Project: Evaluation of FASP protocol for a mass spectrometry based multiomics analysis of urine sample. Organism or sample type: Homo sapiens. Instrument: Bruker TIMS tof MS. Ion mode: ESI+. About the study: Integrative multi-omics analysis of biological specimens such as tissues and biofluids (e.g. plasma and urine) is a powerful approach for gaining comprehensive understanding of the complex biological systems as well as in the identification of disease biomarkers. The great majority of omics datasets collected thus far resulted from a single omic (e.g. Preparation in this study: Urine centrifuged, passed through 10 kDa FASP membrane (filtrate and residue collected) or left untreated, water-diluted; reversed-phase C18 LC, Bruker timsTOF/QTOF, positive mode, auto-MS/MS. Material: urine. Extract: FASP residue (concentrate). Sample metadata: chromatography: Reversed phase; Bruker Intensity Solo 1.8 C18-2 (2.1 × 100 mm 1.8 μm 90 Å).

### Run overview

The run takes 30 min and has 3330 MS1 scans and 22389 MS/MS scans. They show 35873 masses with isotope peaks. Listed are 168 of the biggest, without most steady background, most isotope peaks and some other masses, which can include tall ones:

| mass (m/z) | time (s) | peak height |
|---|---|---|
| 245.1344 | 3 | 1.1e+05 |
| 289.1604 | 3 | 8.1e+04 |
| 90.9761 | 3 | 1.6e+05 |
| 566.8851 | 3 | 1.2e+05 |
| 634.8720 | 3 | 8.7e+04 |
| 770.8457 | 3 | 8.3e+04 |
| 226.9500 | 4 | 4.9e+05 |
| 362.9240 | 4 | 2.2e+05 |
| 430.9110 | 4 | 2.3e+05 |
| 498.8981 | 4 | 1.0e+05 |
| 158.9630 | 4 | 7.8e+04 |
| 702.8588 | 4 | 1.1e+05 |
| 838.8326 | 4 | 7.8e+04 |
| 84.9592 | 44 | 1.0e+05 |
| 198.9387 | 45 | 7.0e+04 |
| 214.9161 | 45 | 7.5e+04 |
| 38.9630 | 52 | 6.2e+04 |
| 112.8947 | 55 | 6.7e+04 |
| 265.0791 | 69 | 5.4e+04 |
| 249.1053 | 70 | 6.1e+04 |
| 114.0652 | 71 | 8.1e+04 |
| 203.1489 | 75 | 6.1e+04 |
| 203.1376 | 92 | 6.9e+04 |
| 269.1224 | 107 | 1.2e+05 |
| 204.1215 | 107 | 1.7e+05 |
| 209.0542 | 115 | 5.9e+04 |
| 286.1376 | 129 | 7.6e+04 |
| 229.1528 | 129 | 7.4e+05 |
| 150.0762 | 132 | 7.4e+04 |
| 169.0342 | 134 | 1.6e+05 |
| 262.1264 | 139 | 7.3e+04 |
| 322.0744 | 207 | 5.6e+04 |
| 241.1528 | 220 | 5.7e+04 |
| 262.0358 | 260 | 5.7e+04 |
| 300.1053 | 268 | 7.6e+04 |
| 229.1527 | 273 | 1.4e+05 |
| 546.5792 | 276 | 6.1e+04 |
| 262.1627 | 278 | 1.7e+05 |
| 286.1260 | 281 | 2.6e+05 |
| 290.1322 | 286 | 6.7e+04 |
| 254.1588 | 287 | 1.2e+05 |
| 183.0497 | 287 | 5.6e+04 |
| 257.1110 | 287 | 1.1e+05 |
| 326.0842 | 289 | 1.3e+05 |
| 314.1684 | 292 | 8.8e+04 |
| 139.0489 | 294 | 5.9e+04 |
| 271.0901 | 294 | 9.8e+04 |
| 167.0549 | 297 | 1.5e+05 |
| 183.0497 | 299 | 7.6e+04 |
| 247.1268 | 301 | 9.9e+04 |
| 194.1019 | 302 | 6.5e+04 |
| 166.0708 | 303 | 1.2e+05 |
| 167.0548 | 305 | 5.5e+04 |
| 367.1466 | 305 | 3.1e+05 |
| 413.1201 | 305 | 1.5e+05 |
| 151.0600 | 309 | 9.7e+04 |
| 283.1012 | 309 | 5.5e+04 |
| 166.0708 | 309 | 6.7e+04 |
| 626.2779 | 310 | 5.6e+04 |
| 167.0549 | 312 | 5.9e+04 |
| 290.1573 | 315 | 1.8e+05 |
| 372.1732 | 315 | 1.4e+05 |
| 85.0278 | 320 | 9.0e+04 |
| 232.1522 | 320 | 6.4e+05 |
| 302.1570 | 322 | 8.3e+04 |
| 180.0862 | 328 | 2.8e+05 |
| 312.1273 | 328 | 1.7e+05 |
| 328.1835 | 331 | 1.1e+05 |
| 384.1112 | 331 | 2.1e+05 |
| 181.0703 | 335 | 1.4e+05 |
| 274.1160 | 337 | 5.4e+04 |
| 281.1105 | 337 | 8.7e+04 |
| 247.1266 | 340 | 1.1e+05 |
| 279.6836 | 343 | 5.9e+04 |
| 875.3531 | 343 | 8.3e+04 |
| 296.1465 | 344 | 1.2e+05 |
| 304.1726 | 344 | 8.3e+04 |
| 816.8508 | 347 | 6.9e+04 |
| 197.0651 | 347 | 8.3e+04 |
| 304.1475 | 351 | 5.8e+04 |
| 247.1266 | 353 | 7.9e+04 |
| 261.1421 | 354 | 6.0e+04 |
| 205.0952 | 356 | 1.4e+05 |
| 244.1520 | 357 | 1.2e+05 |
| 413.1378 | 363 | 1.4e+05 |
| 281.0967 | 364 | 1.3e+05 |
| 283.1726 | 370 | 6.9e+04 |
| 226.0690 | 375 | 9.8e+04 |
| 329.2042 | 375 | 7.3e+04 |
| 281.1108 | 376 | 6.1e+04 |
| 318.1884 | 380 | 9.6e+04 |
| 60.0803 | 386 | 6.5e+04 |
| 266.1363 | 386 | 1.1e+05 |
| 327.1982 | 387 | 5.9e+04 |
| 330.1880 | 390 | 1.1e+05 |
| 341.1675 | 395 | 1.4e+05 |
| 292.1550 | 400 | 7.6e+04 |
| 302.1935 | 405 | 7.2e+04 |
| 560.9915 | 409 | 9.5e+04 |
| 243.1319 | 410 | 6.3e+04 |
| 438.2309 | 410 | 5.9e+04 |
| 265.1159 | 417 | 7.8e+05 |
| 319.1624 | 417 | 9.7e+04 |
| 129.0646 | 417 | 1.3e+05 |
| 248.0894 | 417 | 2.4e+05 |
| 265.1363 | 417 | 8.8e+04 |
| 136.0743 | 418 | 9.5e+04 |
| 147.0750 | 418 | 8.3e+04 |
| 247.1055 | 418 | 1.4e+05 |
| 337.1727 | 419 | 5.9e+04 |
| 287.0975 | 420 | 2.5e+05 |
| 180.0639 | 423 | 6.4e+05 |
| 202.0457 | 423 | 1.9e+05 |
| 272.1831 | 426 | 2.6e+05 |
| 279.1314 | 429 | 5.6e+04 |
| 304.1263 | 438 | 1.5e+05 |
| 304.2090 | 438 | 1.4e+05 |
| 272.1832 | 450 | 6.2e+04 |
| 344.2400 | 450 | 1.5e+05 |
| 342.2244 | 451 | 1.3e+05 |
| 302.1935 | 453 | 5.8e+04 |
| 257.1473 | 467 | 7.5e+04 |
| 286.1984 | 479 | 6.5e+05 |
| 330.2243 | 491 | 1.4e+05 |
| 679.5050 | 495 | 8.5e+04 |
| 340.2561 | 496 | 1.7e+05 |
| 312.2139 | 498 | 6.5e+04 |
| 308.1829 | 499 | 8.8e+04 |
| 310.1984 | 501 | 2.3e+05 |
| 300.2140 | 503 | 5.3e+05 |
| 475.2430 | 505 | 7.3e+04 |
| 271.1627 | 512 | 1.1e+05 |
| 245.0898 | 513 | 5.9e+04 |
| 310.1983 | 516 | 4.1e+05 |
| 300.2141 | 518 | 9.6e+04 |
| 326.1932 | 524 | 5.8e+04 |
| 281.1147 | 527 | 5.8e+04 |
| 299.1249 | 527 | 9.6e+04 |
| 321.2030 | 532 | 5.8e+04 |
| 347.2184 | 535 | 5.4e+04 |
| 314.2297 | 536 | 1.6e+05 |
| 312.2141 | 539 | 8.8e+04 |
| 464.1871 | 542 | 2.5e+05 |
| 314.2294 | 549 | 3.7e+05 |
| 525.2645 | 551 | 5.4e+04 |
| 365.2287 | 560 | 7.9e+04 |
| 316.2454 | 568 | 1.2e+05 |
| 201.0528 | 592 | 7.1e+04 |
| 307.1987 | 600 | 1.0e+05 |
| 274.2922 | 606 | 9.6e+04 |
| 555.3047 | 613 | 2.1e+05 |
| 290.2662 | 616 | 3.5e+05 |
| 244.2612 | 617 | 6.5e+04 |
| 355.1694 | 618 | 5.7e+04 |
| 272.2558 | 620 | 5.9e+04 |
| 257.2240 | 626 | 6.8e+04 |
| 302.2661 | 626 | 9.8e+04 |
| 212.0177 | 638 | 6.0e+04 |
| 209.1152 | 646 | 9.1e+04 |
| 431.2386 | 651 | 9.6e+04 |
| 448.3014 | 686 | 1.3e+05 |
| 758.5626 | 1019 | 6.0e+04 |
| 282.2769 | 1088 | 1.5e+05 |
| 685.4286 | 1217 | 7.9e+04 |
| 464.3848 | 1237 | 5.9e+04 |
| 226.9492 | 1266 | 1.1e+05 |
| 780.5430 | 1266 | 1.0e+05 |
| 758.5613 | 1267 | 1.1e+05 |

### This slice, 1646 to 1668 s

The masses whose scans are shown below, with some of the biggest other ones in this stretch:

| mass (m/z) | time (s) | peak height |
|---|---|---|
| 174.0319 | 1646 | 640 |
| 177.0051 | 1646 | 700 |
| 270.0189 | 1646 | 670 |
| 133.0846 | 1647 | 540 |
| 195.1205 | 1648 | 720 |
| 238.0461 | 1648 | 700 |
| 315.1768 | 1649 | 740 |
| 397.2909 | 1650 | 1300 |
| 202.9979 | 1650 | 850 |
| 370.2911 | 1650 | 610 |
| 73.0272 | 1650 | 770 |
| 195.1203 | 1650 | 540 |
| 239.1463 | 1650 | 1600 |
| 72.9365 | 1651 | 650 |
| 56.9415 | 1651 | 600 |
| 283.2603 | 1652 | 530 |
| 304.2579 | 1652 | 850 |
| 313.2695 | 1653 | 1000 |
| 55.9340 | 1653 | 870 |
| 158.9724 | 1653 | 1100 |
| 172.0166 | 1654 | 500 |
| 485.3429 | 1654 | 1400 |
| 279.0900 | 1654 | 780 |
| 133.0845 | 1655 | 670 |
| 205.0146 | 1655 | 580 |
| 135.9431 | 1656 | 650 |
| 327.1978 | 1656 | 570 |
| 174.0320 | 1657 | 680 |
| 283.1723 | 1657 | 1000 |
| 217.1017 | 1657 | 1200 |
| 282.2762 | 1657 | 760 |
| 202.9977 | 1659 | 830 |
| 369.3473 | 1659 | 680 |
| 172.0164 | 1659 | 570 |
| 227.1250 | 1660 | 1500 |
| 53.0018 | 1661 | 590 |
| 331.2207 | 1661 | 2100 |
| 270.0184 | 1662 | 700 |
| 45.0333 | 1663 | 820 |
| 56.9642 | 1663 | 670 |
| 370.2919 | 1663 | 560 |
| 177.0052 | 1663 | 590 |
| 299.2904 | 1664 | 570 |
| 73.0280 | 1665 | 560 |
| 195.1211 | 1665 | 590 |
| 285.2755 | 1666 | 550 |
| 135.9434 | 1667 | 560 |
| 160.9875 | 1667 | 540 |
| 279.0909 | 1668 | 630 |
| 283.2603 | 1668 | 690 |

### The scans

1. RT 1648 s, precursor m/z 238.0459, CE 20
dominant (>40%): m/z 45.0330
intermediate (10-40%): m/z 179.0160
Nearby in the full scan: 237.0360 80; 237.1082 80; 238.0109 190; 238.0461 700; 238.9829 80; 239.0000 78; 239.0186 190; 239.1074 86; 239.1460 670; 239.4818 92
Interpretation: Formula candidates: C12H7F3NO+, score 0.24. Low-mass fragments fit 45.0330 C2H5O+.

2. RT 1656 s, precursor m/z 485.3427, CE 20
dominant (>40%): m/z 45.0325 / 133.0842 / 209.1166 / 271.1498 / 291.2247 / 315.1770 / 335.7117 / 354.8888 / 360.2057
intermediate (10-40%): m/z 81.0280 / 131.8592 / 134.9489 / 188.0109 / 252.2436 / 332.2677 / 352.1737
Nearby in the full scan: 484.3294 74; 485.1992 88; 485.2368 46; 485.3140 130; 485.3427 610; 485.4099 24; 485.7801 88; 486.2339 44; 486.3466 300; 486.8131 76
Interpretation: Ion formula probably C27H49O7+. Estimated probability 0.55.
Peak formulas, by exact mass: 45.0325 C2H5O+; 209.1166 C12H17O3+; 315.1770 C16H27O6+; 332.2677 C22H36O2+•
Candidates for C27H48O7 [M+H]+, with the chance of each: CCCCCCCCCc1ccc(OCCOCCOCCOCCOCCOCCO)cc1 (0.38); something else (0.62)

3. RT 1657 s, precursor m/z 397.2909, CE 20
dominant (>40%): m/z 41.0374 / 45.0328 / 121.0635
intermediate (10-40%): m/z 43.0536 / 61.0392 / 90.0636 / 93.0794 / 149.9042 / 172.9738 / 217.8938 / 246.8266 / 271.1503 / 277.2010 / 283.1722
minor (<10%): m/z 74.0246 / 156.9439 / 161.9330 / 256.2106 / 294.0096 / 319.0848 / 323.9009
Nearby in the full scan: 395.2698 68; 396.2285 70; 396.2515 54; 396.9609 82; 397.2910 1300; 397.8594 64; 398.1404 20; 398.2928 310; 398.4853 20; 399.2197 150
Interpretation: Low-mass fragments fit 121.0635 C8H9O+, 45.0328 C2H5O+, 43.0536 C3H7+.

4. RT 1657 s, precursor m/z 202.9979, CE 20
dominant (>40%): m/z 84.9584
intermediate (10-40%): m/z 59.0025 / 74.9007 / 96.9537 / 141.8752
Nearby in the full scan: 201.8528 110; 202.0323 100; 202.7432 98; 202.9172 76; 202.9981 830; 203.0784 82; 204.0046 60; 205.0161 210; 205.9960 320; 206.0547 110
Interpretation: Likely inorganic or metal-containing ion. Estimated probability 0.65.

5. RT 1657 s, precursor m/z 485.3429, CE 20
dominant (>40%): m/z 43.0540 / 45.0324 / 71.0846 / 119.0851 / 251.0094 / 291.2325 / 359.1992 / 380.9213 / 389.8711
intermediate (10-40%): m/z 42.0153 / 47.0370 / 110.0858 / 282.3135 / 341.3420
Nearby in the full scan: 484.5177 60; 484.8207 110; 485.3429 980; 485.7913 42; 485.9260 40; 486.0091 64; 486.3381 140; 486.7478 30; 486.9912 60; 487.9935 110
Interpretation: Low-mass fragments fit 119.0851 C9H11+, 71.0846 C5H11+, 43.0540 C3H7+.

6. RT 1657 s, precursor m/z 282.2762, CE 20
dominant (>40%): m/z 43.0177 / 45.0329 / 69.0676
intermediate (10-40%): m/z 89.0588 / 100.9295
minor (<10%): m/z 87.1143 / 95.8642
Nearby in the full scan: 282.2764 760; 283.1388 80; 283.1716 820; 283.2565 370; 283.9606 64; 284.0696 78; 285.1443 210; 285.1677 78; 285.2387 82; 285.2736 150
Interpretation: Ion formula probably C18H36NO+. Estimated probability 0.82.
Peak formulas, by exact mass: 43.0177 C2H3O+; 45.0329 C2H5O+

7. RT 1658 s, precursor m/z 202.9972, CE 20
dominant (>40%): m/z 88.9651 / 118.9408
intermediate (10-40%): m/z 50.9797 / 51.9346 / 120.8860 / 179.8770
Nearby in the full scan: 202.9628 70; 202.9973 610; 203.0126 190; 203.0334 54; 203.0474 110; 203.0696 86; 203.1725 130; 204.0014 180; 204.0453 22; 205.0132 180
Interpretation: Likely inorganic or metal-containing ion. Estimated probability 0.65. The spectrum may be mixed.

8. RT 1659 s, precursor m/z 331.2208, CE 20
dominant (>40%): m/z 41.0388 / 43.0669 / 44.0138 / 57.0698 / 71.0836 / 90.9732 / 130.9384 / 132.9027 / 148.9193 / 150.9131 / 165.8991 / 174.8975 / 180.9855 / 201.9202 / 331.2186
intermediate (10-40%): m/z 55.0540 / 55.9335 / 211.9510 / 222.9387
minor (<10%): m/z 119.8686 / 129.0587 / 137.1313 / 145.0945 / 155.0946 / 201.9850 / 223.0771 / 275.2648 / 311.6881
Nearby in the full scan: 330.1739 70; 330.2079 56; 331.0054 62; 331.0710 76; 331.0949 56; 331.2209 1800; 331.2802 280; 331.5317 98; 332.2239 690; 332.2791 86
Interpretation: Low-mass fragments fit 137.1313 C10H17+, 57.0698 C4H9+, 55.0540 C4H7+, 41.0388 C3H5+.

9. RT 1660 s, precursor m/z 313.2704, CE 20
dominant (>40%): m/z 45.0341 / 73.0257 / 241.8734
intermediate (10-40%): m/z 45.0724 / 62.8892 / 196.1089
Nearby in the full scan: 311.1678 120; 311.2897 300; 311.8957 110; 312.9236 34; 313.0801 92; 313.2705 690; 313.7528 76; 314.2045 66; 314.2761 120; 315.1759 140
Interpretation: The ion is C19H37O3+. This scan alone may not settle the call. Some main peaks are unassigned, so the spectrum may be mixed.

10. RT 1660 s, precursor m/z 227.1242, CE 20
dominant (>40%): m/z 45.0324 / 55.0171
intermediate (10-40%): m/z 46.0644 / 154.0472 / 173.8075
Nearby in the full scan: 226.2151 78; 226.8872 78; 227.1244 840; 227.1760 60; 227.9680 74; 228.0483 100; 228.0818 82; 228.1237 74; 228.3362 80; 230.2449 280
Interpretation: Low-mass fragments fit 46.0644 C2H8N+.

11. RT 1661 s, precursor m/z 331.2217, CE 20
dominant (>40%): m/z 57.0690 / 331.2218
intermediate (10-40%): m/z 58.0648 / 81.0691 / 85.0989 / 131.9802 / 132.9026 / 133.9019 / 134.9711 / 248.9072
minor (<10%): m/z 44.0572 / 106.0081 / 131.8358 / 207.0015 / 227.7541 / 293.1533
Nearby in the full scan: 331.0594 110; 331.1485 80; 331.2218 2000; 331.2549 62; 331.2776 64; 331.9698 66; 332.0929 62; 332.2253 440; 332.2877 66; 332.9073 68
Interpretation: Low-mass fragments fit 81.0691 C6H9+, 58.0648 C3H8N+, 57.0690 C4H9+.

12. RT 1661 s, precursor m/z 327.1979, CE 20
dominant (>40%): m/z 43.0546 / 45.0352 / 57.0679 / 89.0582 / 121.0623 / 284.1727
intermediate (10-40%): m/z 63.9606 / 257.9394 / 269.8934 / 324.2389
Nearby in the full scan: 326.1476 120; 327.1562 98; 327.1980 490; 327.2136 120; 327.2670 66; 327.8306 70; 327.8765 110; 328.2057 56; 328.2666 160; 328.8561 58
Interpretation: Tentatively heptaethylene glycol, OCCOCCOCCOCCOCCOCCOCCO (C14H30O8, [M+H]+). Some main peaks are unassigned, so the spectrum may be mixed.

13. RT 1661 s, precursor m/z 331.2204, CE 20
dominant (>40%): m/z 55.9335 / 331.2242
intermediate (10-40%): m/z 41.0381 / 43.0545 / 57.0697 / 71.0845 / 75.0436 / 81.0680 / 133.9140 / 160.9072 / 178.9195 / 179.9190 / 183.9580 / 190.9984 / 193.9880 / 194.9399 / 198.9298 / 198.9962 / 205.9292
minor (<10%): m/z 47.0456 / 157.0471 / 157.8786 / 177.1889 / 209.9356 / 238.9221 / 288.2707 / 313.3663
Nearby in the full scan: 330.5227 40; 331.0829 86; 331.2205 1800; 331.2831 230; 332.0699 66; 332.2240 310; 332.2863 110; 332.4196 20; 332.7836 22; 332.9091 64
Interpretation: Low-mass fragments fit 75.0436 C3H7O2+, 71.0845 C5H11+, 57.0697 C4H9+, 41.0381 C3H5+.

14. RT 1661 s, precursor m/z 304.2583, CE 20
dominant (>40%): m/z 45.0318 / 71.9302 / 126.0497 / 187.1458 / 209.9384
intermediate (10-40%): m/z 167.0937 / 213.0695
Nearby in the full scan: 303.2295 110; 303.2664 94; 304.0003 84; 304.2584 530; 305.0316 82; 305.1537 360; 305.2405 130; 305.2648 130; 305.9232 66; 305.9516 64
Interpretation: The ion is C18H35NNaO+. Another ion of the same compound would help confirm this. Some main peaks are unassigned, so the spectrum may be mixed.

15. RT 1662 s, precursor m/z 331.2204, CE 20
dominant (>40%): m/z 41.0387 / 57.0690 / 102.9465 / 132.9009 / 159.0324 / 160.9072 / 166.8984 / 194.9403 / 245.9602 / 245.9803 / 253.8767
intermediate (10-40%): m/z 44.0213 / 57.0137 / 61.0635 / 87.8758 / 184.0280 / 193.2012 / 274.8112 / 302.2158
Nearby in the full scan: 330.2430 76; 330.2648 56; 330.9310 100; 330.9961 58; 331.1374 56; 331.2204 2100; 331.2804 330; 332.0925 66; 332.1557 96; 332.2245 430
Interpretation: Low-mass fragments fit 57.0690 C4H9+, 41.0387 C3H5+.

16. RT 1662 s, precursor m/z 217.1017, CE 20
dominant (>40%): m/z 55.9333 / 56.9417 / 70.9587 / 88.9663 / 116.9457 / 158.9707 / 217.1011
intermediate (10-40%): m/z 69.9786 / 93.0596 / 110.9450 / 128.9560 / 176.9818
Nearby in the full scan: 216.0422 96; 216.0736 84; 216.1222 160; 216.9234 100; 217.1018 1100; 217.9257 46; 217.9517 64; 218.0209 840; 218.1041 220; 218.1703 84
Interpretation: Likely inorganic or metal-containing ion. This scan alone may not settle the call. Estimated probability 0.78.

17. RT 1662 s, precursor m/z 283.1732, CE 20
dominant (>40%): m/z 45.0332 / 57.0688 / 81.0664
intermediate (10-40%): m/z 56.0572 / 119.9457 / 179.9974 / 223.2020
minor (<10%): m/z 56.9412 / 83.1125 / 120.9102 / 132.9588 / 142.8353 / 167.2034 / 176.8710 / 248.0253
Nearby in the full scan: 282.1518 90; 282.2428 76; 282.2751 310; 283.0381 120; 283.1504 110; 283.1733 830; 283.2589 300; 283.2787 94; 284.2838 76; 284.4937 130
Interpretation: Ion formula probably C12H27O7+. This scan alone may not settle the call. Estimated probability 0.81.
Peak formulas, by exact mass: 45.0332 C2H5O+; 57.0688 C4H9+
Candidates for C12H26O7 [M+H]+, with the chance of each: Hexaethylene glycol, OCCOCCOCCOCCOCCOCCO (0.21); something else (0.79)

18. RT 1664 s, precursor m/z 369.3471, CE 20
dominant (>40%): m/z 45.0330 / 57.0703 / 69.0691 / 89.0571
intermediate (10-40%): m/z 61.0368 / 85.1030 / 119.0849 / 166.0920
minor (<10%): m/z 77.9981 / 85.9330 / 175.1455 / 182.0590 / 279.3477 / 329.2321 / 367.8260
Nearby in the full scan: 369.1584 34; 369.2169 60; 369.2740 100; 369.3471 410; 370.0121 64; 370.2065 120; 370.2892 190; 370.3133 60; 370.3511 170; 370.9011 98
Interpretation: Low-mass fragments fit 119.0849 C9H11+, 69.0691 C5H9+, 45.0330 C2H5O+.

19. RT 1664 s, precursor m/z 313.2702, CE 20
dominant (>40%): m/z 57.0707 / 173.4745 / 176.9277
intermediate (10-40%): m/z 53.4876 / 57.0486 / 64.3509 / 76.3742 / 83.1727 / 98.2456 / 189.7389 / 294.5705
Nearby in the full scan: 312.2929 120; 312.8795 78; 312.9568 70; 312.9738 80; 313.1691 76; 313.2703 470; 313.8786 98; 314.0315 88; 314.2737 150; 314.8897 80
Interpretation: The ion is C19H37O3+. This scan alone may not settle the call. Some main peaks are unassigned, so the spectrum may be mixed. The spectrum may be mixed.

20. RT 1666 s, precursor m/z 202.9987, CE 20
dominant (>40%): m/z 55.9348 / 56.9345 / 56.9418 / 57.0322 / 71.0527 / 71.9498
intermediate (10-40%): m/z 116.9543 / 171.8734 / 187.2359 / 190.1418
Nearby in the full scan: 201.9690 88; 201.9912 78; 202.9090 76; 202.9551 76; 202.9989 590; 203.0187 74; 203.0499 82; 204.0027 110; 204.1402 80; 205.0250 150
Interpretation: Likely inorganic or metal-containing ion. Estimated probability 0.65.

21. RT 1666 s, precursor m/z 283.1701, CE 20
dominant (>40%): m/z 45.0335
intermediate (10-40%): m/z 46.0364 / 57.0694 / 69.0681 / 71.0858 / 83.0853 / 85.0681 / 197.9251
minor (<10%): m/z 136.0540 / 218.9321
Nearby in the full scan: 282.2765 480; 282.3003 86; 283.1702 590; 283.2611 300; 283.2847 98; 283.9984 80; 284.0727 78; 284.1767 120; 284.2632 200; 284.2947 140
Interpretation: Formula candidates: C16H27O2S+, score 0.51. Top candidate: [M+H]+ of C16H26O2S. If C16H27O2S+: peaks explained: 83.0853 C6H11+, 71.0858 C5H11+, 57.0694 C4H9+, 45.0335 C2H5O+.

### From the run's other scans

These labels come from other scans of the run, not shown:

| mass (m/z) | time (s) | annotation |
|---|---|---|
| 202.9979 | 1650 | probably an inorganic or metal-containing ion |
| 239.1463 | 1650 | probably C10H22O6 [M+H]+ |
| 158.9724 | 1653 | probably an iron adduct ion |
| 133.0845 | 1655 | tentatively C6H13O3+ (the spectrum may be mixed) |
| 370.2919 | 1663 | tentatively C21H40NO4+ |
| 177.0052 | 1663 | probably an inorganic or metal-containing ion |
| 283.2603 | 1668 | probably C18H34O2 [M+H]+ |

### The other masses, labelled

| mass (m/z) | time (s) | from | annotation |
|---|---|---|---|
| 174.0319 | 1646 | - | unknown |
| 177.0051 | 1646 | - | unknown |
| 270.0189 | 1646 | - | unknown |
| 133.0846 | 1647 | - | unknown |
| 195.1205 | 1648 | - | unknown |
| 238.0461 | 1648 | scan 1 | unknown |
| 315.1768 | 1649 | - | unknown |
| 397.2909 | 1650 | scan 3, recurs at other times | unknown (perhaps background, or a peak's tail) |
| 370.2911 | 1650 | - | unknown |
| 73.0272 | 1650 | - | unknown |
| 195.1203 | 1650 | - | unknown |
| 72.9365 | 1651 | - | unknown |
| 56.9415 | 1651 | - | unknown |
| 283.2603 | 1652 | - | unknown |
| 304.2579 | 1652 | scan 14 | probably C18H35NNaO+ (the spectrum may be mixed) |
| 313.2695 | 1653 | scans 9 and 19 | probably C19H37O3+ (the spectrum may be mixed) |
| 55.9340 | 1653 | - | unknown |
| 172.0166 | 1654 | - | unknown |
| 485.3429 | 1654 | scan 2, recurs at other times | tentatively C27H49O7+ (perhaps background, or a peak's tail) |
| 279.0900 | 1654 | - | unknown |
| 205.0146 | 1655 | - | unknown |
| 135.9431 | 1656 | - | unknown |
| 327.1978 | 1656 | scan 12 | tentatively heptaethylene glycol, C14H30O8 [M+H]+ (the spectrum may be mixed), usually a lab contaminant |
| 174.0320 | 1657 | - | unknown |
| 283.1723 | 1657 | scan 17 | tentatively C12H27O7+ |
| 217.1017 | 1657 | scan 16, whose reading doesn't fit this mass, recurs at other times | unknown (perhaps background, or a peak's tail) |
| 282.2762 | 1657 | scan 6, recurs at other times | tentatively C18H36NO+ (perhaps background, or a peak's tail) |
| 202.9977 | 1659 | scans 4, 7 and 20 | probably an inorganic or metal-containing ion |
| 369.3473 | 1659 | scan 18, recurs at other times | unknown (perhaps background, or a peak's tail) |
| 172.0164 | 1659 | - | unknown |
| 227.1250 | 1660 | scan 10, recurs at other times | unknown (perhaps background, or a peak's tail) |
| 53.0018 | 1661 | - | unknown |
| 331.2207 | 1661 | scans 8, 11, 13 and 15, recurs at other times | unknown (perhaps background, or a peak's tail) |
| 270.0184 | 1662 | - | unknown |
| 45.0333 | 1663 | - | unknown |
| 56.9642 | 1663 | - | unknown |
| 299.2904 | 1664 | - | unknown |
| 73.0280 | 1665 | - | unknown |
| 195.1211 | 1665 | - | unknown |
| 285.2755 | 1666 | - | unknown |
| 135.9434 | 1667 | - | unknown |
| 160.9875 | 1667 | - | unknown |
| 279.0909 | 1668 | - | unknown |